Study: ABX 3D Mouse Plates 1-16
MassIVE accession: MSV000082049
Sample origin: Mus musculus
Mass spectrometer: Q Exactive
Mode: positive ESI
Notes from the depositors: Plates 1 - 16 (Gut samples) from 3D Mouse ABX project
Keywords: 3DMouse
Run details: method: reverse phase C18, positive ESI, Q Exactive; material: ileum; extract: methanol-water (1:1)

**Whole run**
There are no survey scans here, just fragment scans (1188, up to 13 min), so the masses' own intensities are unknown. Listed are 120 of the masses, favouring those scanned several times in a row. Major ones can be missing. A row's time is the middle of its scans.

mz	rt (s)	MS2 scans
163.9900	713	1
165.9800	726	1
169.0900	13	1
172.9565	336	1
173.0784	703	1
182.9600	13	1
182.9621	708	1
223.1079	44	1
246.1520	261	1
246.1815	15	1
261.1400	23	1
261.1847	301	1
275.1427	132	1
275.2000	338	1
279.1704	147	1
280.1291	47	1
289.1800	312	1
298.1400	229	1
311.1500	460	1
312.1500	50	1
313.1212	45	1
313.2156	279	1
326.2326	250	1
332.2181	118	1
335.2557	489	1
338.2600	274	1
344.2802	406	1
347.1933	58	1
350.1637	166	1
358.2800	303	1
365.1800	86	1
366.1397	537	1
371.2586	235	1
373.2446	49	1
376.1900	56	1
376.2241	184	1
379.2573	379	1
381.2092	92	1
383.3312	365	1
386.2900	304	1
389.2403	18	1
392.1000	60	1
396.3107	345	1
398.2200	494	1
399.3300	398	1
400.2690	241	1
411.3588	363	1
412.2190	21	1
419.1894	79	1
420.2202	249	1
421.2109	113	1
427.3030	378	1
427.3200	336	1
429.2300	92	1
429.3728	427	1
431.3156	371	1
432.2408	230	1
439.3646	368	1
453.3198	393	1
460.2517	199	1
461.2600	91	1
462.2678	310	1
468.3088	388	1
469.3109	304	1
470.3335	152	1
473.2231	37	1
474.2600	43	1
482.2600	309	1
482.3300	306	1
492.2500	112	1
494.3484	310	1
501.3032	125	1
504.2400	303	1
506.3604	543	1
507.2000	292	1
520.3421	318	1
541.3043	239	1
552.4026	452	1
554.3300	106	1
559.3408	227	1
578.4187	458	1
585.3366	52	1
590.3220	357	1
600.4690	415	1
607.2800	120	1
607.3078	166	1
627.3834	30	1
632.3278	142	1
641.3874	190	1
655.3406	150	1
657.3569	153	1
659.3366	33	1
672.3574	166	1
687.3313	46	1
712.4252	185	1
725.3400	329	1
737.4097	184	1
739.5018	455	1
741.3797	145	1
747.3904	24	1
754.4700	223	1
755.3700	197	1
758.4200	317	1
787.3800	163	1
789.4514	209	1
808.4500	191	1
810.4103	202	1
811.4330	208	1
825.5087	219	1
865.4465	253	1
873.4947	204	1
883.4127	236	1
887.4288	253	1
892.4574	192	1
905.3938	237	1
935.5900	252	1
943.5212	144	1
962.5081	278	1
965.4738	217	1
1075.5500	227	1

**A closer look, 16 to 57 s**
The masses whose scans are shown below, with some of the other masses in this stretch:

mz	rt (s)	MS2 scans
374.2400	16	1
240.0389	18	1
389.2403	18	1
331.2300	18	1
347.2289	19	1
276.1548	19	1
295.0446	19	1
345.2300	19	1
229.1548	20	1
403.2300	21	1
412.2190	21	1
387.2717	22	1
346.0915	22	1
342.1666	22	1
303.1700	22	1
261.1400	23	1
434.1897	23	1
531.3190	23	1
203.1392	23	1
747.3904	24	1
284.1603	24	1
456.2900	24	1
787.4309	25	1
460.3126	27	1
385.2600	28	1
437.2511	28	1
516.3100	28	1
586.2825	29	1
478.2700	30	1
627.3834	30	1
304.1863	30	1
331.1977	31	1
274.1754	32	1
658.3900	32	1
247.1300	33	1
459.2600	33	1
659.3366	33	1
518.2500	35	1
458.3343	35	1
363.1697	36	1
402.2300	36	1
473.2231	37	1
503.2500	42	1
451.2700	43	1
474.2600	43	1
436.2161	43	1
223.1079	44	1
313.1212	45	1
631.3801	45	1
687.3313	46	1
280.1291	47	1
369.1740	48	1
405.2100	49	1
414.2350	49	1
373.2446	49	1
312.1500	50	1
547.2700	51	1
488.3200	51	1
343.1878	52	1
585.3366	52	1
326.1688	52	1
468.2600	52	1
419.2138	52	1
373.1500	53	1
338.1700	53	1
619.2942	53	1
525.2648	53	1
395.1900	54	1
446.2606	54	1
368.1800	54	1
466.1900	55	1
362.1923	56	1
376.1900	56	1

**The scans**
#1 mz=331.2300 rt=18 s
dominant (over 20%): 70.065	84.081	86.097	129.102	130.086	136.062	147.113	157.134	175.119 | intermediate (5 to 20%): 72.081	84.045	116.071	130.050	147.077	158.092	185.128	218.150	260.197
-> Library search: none. Formula: undetermined. Low-mass fragments fit 147.113 C6H15N2O2+, 130.086 C6H12NO2+, 130.050 C5H8NO3+, 116.071 C5H10NO2+, 86.097 C5H12N+, 84.081 C5H10N+, 84.045 C4H6NO+, 72.081 C4H10N+, 70.065 C4H8N+.

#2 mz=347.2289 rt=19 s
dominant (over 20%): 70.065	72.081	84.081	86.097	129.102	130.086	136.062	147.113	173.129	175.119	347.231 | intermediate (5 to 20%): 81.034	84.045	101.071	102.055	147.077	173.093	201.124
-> Ion C15H31N4O5+, likely [M+H]+ of C15H30N4O5; structure open. Likely class: Polypeptides.
Possible structures for C15H30N4O5 [M+H]+ (probability):
isoleucylseryllysine, CCC(C)C(N)C(=O)NC(CO)C(=O)NC(CCCCN)C(=O)O (13%)
Leu-Ser-Lys, CC(C)CC(N)C(=O)NC(CO)C(=O)NC(CCCCN)C(=O)O (9%)
serylisoleucyllysine, CCC(C)C(NC(=O)C(N)CO)C(=O)NC(CCCCN)C(=O)O (6%)
serylleucyllysine, CC(C)CC(NC(=O)C(N)CO)C(=O)NC(CCCCN)C(=O)O (5%)
none of these (67%)
Peaks:
m/z 70.065 C4H8N+
m/z 72.081 C4H10N+
m/z 81.034 C5H5O+
m/z 84.045 C4H6NO+
m/z 84.081 C5H10N+
m/z 86.097 C5H12N+
m/z 101.071 C4H9N2O+
m/z 102.055 C4H8NO2+
m/z 130.086 C6H12NO2+
m/z 147.077 C5H11N2O3+
m/z 147.113 C6H15N2O2+
m/z 173.093 C7H13N2O3+
m/z 173.129 C8H17N2O2+
m/z 175.119 C6H15N4O2+
m/z 201.124 C9H17N2O3+
m/z 347.231 C15H31N4O5+ precursor

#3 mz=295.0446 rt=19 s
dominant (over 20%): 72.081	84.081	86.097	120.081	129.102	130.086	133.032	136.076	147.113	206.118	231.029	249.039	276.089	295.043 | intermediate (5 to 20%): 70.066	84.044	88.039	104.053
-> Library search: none. Formula: undetermined. Precursor loses CH2O2 to 249.039, CH2O2 + H2O to 231.029. Low-mass fragments fit 88.039 C3H6NO2+, 86.097 C5H12N+, 84.081 C5H10N+, 84.044 C4H6NO+, 72.081 C4H10N+, 70.066 C4H8N+.

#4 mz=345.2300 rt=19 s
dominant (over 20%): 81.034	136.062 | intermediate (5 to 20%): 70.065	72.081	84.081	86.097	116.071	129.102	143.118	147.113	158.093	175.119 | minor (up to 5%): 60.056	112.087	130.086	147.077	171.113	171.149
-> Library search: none. Formula: undetermined. Low-mass fragments fit 158.093 C6H12N3O2+, 147.113 C6H15N2O2+, 143.118 C7H15N2O+, 136.062 C5H6N5+, 116.071 C5H10NO2+, 86.097 C5H12N+, 84.081 C5H10N+, 81.034 C5H5O+, 72.081 C4H10N+, 70.065 C4H8N+.

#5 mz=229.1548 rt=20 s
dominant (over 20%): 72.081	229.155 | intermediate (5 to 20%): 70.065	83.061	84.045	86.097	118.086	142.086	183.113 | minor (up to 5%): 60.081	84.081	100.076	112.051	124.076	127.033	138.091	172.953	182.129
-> [M]+ of C11H21N2O3, probably Tmap, CC(C(=O)N1CCCC1C(=O)[O-])[N+](C)(C)C. Likely class: Carboxylic acids and derivatives.
Possible structures for C11H20N2O3 [M]+ (probability):
Tmap, CC(C(=O)N1CCCC1C(=O)[O-])[N+](C)(C)C (72%)
none of these (28%)
Peaks:
m/z 60.081 C3H10N+ protonated trimethylamine
m/z 70.065 C4H8N+ pyrrolinium (proline/pyrrolidine immonium)
m/z 72.081 C4H10N+
m/z 83.061 C4H7N2+
m/z 84.045 C4H6NO+
m/z 84.081 C5H10N+
m/z 86.097 C5H12N+
m/z 100.076 C5H10NO+
m/z 118.086 C5H12NO2+
m/z 124.076 C7H10NO+
m/z 138.091 C8H12NO+
m/z 142.086 C7H12NO2+
m/z 183.113 C9H15N2O2+
m/z 229.155 C11H21N2O3+ precursor

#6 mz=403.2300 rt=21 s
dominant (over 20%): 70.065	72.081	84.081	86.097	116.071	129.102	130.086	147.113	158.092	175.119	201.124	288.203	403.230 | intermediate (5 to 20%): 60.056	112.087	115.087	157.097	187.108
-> Ion C16H31N6O6+, likely [M+H]+ of C16H30N6O6; structure open. Likely class: Polypeptides.
Peaks:
m/z 70.065 C4H8N+
m/z 72.081 C4H10N+
m/z 84.081 C5H10N+
m/z 86.097 C5H12N+
m/z 112.087 C5H10N3+
m/z 115.087 C5H11N2O+
m/z 116.071 C5H10NO2+
m/z 130.086 C6H12NO2+
m/z 147.113 C6H15N2O2+
m/z 157.097 C7H13N2O2+
m/z 158.092 C6H12N3O2+
m/z 175.119 C6H15N4O2+
m/z 187.108 C8H15N2O3+
m/z 201.124 C9H17N2O3+
m/z 288.203 C12H26N5O3+
m/z 403.230 C16H31N6O6+ precursor

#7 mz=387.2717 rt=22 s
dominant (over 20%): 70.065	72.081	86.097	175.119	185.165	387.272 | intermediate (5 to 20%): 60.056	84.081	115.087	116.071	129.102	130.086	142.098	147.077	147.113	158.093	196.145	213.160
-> [M+H]+ of C17H34N6O4; a weak lead is isoleucylvalylarginine, CCC(C)C(N)C(=O)NC(C(=O)NC(CCCN=C(N)N)C(=O)O)C(C)C or something close to it. Likely class: Polypeptides.
Possible structures for C17H34N6O4 [M+H]+ (probability):
isoleucylvalylarginine, CCC(C)C(N)C(=O)NC(C(=O)NC(CCCN=C(N)N)C(=O)O)C(C)C (19%)
leucylvalylarginine, CC(C)CC(N)C(=O)NC(C(=O)NC(CCCNC(=N)N)C(=O)O)C(C)C (8%)
valylleucylarginine, CC(C)CC(NC(=O)C(N)C(C)C)C(=O)NC(CCCN=C(N)N)C(=O)O (5%)
VIR, CCC(C)C(NC(=O)C(N)C(C)C)C(=O)NC(CCCN=C(N)N)C(=O)O (5%)
none of these (63%)
Peaks:
m/z 70.065 C4H8N+
m/z 72.081 C4H10N+
m/z 84.081 C5H10N+
m/z 86.097 C5H12N+
m/z 115.087 C5H11N2O+
m/z 116.071 C5H10NO2+
m/z 130.086 C6H12NO2+
m/z 142.098 C6H12N3O+
m/z 147.077 C5H11N2O3+
m/z 147.113 C6H15N2O2+
m/z 158.093 C6H12N3O2+
m/z 175.119 C6H15N4O2+
m/z 185.165 C10H21N2O+
m/z 196.145 C10H18N3O+
m/z 213.160 C11H21N2O2+
m/z 387.272 C17H35N6O4+ precursor

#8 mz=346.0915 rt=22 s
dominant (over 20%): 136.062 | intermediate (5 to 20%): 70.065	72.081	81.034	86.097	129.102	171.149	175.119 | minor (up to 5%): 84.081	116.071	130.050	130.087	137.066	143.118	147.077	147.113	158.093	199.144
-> [M+H]+ of C11H16N5O6P; a weak lead is COP(=O)(O)OCC1OC(n2cnc3c(N)ncnc32)CC1O or something close to it. Likely class: Purine nucleotides.
Possible structures for C11H16N5O6P [M+H]+ (probability):
COP(=O)(O)OCC1OC(n2cnc3c(N)ncnc32)CC1O (14%)
COC1CC(n2cnc3c(N)ncnc32)OC1COP(=O)(O)O (13%)
none of these (73%)
Peaks:
m/z 70.065 C4H8N+
m/z 72.081 C4H10N+
m/z 81.034 C5H5O+
m/z 84.081 C5H10N+
m/z 86.097 C5H12N+
m/z 136.062 C5H6N5+
m/z 143.118 C7H15N2O+

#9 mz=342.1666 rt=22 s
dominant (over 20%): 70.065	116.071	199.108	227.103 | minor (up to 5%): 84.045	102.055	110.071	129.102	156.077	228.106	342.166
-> Likely Pro-Glu-Pro, O=C(O)CCC(NC(=O)C1CCCN1)C(=O)N1CCCC1C(=O)O or a close isomer (C15H23N3O6, [M+H]+). Likely class: Polypeptides.
Peaks:
m/z 70.065 C4H8N+
m/z 110.071 C5H8N3+
m/z 116.071 C5H10NO2+
m/z 199.108 C9H15N2O3+
m/z 227.103 C10H15N2O4+
m/z 342.166 C15H24N3O6+ precursor

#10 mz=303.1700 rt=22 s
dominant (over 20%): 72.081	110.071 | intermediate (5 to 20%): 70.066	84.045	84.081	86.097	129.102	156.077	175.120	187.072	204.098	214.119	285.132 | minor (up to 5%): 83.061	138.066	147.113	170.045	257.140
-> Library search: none. Formula: undetermined. Low-mass fragments fit 110.071 C5H8N3+, 86.097 C5H12N+, 84.081 C5H10N+, 84.045 C4H6NO+, 72.081 C4H10N+, 70.066 C4H8N+.

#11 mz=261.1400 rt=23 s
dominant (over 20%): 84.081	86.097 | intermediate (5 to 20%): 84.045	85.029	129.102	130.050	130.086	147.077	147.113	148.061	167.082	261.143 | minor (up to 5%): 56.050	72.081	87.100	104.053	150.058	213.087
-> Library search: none. Formula: undetermined. Low-mass fragments fit 147.113 C6H15N2O2+, 130.086 C6H12NO2+, 86.097 C5H12N+, 84.081 C5H10N+, 84.045 C4H6NO+.

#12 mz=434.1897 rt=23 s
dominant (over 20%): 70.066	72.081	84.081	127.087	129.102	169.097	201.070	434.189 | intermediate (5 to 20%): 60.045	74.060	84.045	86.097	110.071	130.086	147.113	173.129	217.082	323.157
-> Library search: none. Ranked ion formulas (unconfirmed): C25H28N3O2S+ 0.28. Low-mass fragments fit 173.129 C8H17N2O2+, 169.097 C8H13N2O2+, 147.113 C6H15N2O2+, 130.086 C6H12NO2+, 127.087 C6H11N2O+, 110.071 C5H8N3+, 86.097 C5H12N+, 84.081 C5H10N+, 84.045 C4H6NO+, 74.060 C3H8NO+, 72.081 C4H10N+, 70.066 C4H8N+, 60.045 C2H6NO+.

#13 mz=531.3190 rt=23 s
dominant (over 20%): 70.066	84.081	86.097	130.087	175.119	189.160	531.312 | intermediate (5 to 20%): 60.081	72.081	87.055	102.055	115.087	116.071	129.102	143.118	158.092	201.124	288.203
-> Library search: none. Ranked ion formulas (unconfirmed): C28H43N4O6+ 0.08. Low-mass fragments fit 158.092 C6H12N3O2+, 143.118 C7H15N2O+, 130.087 C6H12NO2+, 116.071 C5H10NO2+, 115.087 C5H11N2O+, 102.055 C4H8NO2+, 87.055 C3H7N2O+, 86.097 C5H12N+, 84.081 C5H10N+, 72.081 C4H10N+, 70.066 C4H8N+, 60.081 C3H10N+.

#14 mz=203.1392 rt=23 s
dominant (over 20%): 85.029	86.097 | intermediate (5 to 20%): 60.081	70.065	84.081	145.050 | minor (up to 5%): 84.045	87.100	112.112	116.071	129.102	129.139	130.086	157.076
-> Ion C9H19N2O3+, likely [M+H]+ of C9H18N2O3; structure open. Likely class: Carboxylic acids and derivatives.
Peaks:
m/z 60.081 C3H10N+
m/z 70.065 C4H8N+
m/z 84.081 C5H10N+
m/z 85.029 C4H5O2+
m/z 86.097 C5H12N+
m/z 112.112 C7H14N+
m/z 129.139 C7H17N2+

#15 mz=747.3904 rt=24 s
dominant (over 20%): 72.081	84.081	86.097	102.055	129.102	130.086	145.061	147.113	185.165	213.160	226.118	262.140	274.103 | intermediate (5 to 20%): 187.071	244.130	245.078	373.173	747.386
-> [M+H]+ of C31H54N8O13; a weak lead is CC(C)CC(NC(=O)C(N)C(C)C)C(=O)NC(CO)C(=O)NCC(=O)NC(CCC(=O)O)C(=O)NC(CC(=O)O)C(=O)NC(CCCCN)C(=O)O or something close to it.
Possible structures for C31H54N8O13 [M+H]+ (probability):
CC(C)CC(NC(=O)C(N)C(C)C)C(=O)NC(CO)C(=O)NCC(=O)NC(CCC(=O)O)C(=O)NC(CC(=O)O)C(=O)NC(CCCCN)C(=O)O (33%)
none of these (67%)
Peaks:
m/z 72.081 C4H10N+
m/z 84.081 C5H10N+
m/z 86.097 C5H12N+
m/z 102.055 C4H8NO2+
m/z 130.086 C6H12NO2+
m/z 145.061 C5H9N2O3+
m/z 147.113 C6H15N2O2+
m/z 185.165 C10H21N2O+
m/z 187.071 C7H11N2O4+
m/z 213.160 C11H21N2O2+
m/z 226.118 C10H16N3O3+
m/z 244.130 C10H18N3O4+
m/z 262.140 C10H20N3O5+
m/z 274.103 C10H16N3O6+
m/z 747.386 C31H55N8O13+ precursor

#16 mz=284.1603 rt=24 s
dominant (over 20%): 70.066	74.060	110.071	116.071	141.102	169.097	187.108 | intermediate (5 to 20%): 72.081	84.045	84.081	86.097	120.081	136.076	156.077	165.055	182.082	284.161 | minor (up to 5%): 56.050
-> [M+H]+ of C13H21N3O4; a weak lead is Pro-Ala-Pro, CC(NC(=O)C1CCCN1)C(=O)N1CCCC1C(=O)O or something close to it. Likely class: Polypeptides.
Peaks:
m/z 56.050 C3H6N+
m/z 70.066 C4H8N+
m/z 72.081 C4H10N+
m/z 74.060 C3H8NO+
m/z 84.045 C4H6NO+
m/z 84.081 C5H10N+
m/z 86.097 C5H12N+
m/z 110.071 C5H8N3+
m/z 116.071 C5H10NO2+
m/z 120.081 C8H10N+
m/z 136.076 C8H10NO+
m/z 141.102 C7H13N2O+
m/z 156.077 C6H10N3O2+
m/z 165.055 C9H9O3+
m/z 169.097 C8H13N2O2+
m/z 182.082 C9H12NO3+
m/z 187.108 C8H15N2O3+
m/z 284.161 C13H22N3O4+ precursor

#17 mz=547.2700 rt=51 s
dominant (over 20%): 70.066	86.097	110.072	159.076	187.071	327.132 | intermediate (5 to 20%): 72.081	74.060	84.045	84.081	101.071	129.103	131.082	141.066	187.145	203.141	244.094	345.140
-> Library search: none. Formula: undetermined. Low-mass fragments fit 159.076 C6H11N2O3+, 141.066 C6H9N2O2+, 131.082 C5H11N2O2+, 110.072 C5H8N3+, 101.071 C4H9N2O+, 86.097 C5H12N+, 84.081 C5H10N+, 84.045 C4H6NO+, 74.060 C3H8NO+, 72.081 C4H10N+, 70.066 C4H8N+.

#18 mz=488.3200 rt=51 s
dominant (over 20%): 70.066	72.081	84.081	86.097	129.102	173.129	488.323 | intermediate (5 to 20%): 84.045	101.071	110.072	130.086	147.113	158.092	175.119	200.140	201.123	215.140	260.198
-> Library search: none. Formula: undetermined. Low-mass fragments fit 173.129 C8H17N2O2+, 158.092 C6H12N3O2+, 147.113 C6H15N2O2+, 130.086 C6H12NO2+, 101.071 C4H9N2O+, 86.097 C5H12N+, 84.081 C5H10N+, 84.045 C4H6NO+, 72.081 C4H10N+, 70.066 C4H8N+.

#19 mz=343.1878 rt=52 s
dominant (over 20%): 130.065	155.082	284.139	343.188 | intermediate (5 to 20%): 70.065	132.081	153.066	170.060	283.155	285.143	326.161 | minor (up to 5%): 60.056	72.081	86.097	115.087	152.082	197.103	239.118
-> [M+H]+ of C17H22N6O2; a weak lead is NC(N)=NCCCC1NC(=O)C(Cc2c[nH]c3ccccc23)NC1=O or something close to it. Likely class: Indoles and derivatives.
Peaks:
m/z 70.065 C4H8N+
m/z 86.097 C5H12N+
m/z 115.087 C5H11N2O+
m/z 130.065 C9H8N+
m/z 132.081 C9H10N+
m/z 152.082 C7H10N3O+
m/z 153.066 C7H9N2O2+
m/z 155.082 C7H11N2O2+
m/z 170.060 C11H8NO+
m/z 197.103 C8H13N4O2+
m/z 283.155 C16H19N4O+
m/z 284.139 C16H18N3O2+
m/z 326.161 C17H20N5O2+
m/z 343.188 C17H23N6O2+ precursor

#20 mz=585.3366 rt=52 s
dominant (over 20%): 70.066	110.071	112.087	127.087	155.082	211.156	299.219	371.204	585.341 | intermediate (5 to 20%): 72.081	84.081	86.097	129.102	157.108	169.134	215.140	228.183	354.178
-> Ion C25H45N8O8+, likely [M+H]+ of C25H44N8O8; structure open. Likely class: Polypeptides.
Peaks:
m/z 70.066 C4H8N+
m/z 72.081 C4H10N+
m/z 84.081 C5H10N+
m/z 86.097 C5H12N+
m/z 110.071 C5H8N3+
m/z 112.087 C5H10N3+
m/z 127.087 C6H11N2O+
m/z 155.082 C7H11N2O2+
m/z 157.108 C6H13N4O+
m/z 169.134 C9H17N2O+
m/z 211.156 C10H19N4O+
m/z 215.140 C10H19N2O3+
m/z 228.183 C10H22N5O+
m/z 299.219 C13H27N6O2+
m/z 354.178 C15H24N5O5+
m/z 371.204 C15H27N6O5+
m/z 585.341 C25H45N8O8+ precursor

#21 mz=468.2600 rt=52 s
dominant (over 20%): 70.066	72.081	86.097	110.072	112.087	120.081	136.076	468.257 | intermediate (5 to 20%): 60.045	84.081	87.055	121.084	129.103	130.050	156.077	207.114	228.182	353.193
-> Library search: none. Ranked ion formulas (unconfirmed): C25H34N5O4+ 0.18. Low-mass fragments fit 156.077 C6H10N3O2+, 136.076 C8H10NO+, 130.050 C5H8NO3+, 120.081 C8H10N+, 112.087 C5H10N3+, 110.072 C5H8N3+, 87.055 C3H7N2O+, 86.097 C5H12N+, 84.081 C5H10N+, 72.081 C4H10N+, 70.066 C4H8N+, 60.045 C2H6NO+.

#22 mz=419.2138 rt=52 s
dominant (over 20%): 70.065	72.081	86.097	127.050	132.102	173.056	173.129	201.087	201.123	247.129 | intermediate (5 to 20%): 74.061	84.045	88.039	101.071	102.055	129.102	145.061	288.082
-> Ion C17H31N4O8+, likely [M+H]+ of C17H30N4O8; structure open.
Peaks:
m/z 70.065 C4H8N+
m/z 72.081 C4H10N+
m/z 74.061 C3H8NO+
m/z 84.045 C4H6NO+
m/z 86.097 C5H12N+
m/z 88.039 C3H6NO2+
m/z 101.071 C4H9N2O+
m/z 102.055 C4H8NO2+
m/z 127.050 C5H7N2O2+
m/z 132.102 C6H14NO2+
m/z 145.061 C5H9N2O3+
m/z 173.056 C6H9N2O4+
m/z 173.129 C8H17N2O2+
m/z 201.087 C8H13N2O4+
m/z 201.123 C9H17N2O3+
m/z 247.129 C10H19N2O5+
m/z 288.082 C10H14N3O7+

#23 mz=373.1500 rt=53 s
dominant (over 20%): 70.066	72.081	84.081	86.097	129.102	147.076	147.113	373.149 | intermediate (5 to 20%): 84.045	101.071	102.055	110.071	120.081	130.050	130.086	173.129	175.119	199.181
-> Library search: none. Formula: undetermined. Low-mass fragments fit 173.129 C8H17N2O2+, 147.113 C6H15N2O2+, 147.076 C5H11N2O3+, 130.086 C6H12NO2+, 130.050 C5H8NO3+, 120.081 C8H10N+, 110.071 C5H8N3+, 102.055 C4H8NO2+, 101.071 C4H9N2O+, 86.097 C5H12N+, 84.081 C5H10N+, 84.045 C4H6NO+, 72.081 C4H10N+, 70.066 C4H8N+.

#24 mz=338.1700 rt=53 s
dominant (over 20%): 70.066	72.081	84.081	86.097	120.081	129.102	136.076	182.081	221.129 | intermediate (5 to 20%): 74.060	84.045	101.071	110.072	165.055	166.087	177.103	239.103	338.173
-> [M+H]+ of C16H23N3O5; a weak lead is Ala-Thr-Phe, CC(N)C(=O)NC(C(=O)NC(Cc1ccccc1)C(=O)O)C(C)O or something close to it.
Peaks:
m/z 70.066 C4H8N+
m/z 72.081 C4H10N+
m/z 74.060 C3H8NO+
m/z 84.045 C4H6NO+
m/z 84.081 C5H10N+
m/z 86.097 C5H12N+
m/z 101.071 C4H9N2O+
m/z 110.072 C5H8N3+
m/z 120.081 C8H10N+
m/z 136.076 C8H10NO+
m/z 165.055 C9H9O3+
m/z 166.087 C9H12NO2+
m/z 177.103 C10H13N2O+
m/z 182.081 C9H12NO3+
m/z 221.129 C12H17N2O2+
m/z 239.103 C11H15N2O4+
m/z 338.173 C16H24N3O5+ precursor

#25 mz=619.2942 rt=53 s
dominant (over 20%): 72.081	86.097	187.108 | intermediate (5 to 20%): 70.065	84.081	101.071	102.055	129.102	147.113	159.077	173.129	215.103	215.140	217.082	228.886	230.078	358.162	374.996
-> Ion C25H43N6O12+, likely [M+H]+ of C25H42N6O12; structure open. A better scan would help confirm this.
Peaks:
m/z 70.065 C4H8N+
m/z 72.081 C4H10N+
m/z 84.081 C5H10N+
m/z 86.097 C5H12N+
m/z 101.071 C4H9N2O+
m/z 102.055 C4H8NO2+
m/z 147.113 C6H15N2O2+
m/z 159.077 C6H11N2O3+
m/z 173.129 C8H17N2O2+
m/z 187.108 C8H15N2O3+
m/z 215.140 C10H19N2O3+
m/z 217.082 C8H13N2O5+
m/z 230.078 C8H12N3O5+
m/z 358.162 C15H24N3O7+

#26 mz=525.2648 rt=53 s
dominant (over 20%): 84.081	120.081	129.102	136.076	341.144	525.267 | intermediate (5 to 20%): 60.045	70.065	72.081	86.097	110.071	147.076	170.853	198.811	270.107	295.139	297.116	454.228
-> Ion C21H38N6NaO8+, likely [M+Na]+ of C21H38N6O8; structure open. A better scan would help confirm this.
Peaks:
m/z 60.045 C2H6NO+
m/z 70.065 C4H8N+
m/z 72.081 C4H10N+
m/z 84.081 C5H10N+
m/z 86.097 C5H12N+
m/z 110.071 C5H8N3+
m/z 120.081 C8H10N+
m/z 136.076 C8H10NO+
m/z 147.076 C5H11N2O3+
m/z 270.107 C9H17N3NaO5+
m/z 454.228 C18H33N5NaO7+
m/z 525.267 C21H38N6NaO8+ precursor

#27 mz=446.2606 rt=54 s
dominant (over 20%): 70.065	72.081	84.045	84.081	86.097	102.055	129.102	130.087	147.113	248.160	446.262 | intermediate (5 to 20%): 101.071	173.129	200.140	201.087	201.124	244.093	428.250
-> Ion C19H36N5O7+, likely [M+H]+ of C19H35N5O7; structure open. A better scan would help confirm this.
Possible structures for C19H35N5O7 [M+H]+ (probability):
CC(C)CC(NC(=O)C(CO)NC(=O)C(CCC(N)=O)NC(=O)C(N)C(C)C)C(=O)O (in silico) (8%)
CCC(C)C(NC(=O)C(CO)NC(=O)C(CCC(N)=O)NC(=O)C(N)C(C)C)C(=O)O (in silico) (4%)
none of these (88%)
Peaks:
m/z 70.065 C4H8N+
m/z 72.081 C4H10N+
m/z 84.045 C4H6NO+
m/z 84.081 C5H10N+
m/z 86.097 C5H12N+
m/z 101.071 C4H9N2O+
m/z 102.055 C4H8NO2+
m/z 130.087 C6H12NO2+
m/z 147.113 C6H15N2O2+
m/z 173.129 C8H17N2O2+
m/z 200.140 C9H18N3O2+
m/z 201.087 C8H13N2O4+
m/z 201.124 C9H17N2O3+
m/z 244.093 C9H14N3O5+
m/z 248.160 C10H22N3O4+
m/z 428.250 C19H34N5O6+
m/z 446.262 C19H36N5O7+ precursor

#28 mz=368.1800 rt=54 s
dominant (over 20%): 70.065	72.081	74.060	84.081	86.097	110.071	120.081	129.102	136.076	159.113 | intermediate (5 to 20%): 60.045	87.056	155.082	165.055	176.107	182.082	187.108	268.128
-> Ion C15H27N3NaO6+, likely [M+Na]+ of C15H27N3O6; structure open. This ion alone may not settle the call.
Peaks:
m/z 60.045 C2H6NO+
m/z 70.065 C4H8N+
m/z 72.081 C4H10N+
m/z 74.060 C3H8NO+
m/z 84.081 C5H10N+
m/z 86.097 C5H12N+
m/z 87.056 C3H7N2O+
m/z 110.071 C5H8N3+
m/z 120.081 C8H10N+
m/z 136.076 C8H10NO+
m/z 155.082 C7H11N2O2+
m/z 159.113 C7H15N2O2+
m/z 165.055 C9H9O3+
m/z 176.107 C11H14NO+
m/z 182.082 C9H12NO3+
m/z 187.108 C8H15N2O3+
m/z 268.128 C10H19N3NaO4+

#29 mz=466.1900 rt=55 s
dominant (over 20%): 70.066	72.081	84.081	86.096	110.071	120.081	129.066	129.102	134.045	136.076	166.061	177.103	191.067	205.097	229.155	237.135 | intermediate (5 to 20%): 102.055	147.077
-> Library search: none. Formula: undetermined. Low-mass fragments fit 147.077 C5H11N2O3+, 136.076 C8H10NO+, 129.066 C5H9N2O2+, 120.081 C8H10N+, 110.071 C5H8N3+, 102.055 C4H8NO2+, 86.096 C5H12N+, 84.081 C5H10N+, 72.081 C4H10N+, 70.066 C4H8N+.

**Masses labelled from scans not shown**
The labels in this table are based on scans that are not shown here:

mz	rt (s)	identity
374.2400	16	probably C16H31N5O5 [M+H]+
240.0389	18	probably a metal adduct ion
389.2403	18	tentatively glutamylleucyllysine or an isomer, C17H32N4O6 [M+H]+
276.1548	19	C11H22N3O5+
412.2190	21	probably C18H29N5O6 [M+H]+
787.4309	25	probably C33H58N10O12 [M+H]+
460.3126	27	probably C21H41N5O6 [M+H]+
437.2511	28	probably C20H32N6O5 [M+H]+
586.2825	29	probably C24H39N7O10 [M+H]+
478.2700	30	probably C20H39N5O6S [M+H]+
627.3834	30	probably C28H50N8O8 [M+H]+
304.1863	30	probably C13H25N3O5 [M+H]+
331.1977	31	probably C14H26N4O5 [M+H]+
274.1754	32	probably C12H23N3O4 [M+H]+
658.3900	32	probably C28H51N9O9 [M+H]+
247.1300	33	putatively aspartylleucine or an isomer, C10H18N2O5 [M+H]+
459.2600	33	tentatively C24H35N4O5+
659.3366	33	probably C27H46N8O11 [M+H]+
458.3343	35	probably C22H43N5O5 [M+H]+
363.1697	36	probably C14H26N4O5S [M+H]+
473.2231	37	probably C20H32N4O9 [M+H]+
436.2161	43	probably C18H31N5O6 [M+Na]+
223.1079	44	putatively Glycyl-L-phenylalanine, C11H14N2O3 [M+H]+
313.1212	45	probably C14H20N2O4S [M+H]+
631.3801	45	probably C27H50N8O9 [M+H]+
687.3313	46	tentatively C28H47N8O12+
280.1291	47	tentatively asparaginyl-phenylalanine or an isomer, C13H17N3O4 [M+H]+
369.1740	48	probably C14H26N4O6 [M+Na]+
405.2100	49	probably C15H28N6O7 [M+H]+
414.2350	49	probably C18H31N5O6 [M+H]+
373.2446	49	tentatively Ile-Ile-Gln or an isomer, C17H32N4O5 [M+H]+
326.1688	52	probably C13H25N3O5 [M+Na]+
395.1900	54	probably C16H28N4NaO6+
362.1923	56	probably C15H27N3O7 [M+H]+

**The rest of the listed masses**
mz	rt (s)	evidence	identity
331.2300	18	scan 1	unknown
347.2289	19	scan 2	probably C15H30N4O5 [M+H]+
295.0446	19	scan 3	unknown
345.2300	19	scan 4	unknown
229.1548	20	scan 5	likely Tmap, C11H21N2O3 [M]+
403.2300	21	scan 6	probably C16H30N6O6 [M+H]+
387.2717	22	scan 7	tentatively isoleucylvalylarginine or an isomer, C17H34N6O4 [M+H]+
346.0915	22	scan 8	tentatively COP(=O)(O)OCC1OC(n2cnc3c(N)ncnc32)CC1O or an isomer, C11H16N5O6P [M+H]+
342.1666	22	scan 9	likely Pro-Glu-Pro or an isomer, C15H23N3O6 [M+H]+
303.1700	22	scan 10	unknown
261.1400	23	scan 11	unknown
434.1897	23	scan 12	unknown
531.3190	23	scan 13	unknown
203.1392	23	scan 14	probably C9H18N2O3 [M+H]+
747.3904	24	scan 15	tentatively CC(C)CC(NC(=O)C(N)C(C)C)C(=O)NC(CO)C(=O)NCC(=O)NC(CCC(=O)O)C(=O)NC(CC(=O)O)C(=O)NC(CCCCN)C(=O)O or an isomer, C31H54N8O13 [M+H]+
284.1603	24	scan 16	tentatively Pro-Ala-Pro or an isomer, C13H21N3O4 [M+H]+
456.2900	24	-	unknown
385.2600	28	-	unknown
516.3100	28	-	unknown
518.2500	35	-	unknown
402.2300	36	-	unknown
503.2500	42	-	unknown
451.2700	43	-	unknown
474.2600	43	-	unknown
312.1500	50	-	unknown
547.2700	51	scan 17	unknown
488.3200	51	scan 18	unknown
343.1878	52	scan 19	tentatively NC(N)=NCCCC1NC(=O)C(Cc2c[nH]c3ccccc23)NC1=O or an isomer, C17H22N6O2 [M+H]+
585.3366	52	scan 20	probably C25H44N8O8 [M+H]+
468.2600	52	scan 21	unknown
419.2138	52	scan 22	probably C17H30N4O8 [M+H]+
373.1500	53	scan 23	unknown
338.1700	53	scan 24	tentatively Ala-Thr-Phe or an isomer, C16H23N3O5 [M+H]+
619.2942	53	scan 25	probably C25H42N6O12 [M+H]+
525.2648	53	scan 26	probably C21H38N6O8 [M+Na]+
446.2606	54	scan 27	probably C19H35N5O7 [M+H]+
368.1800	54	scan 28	probably C15H27N3O6 [M+Na]+
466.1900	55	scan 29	unknown
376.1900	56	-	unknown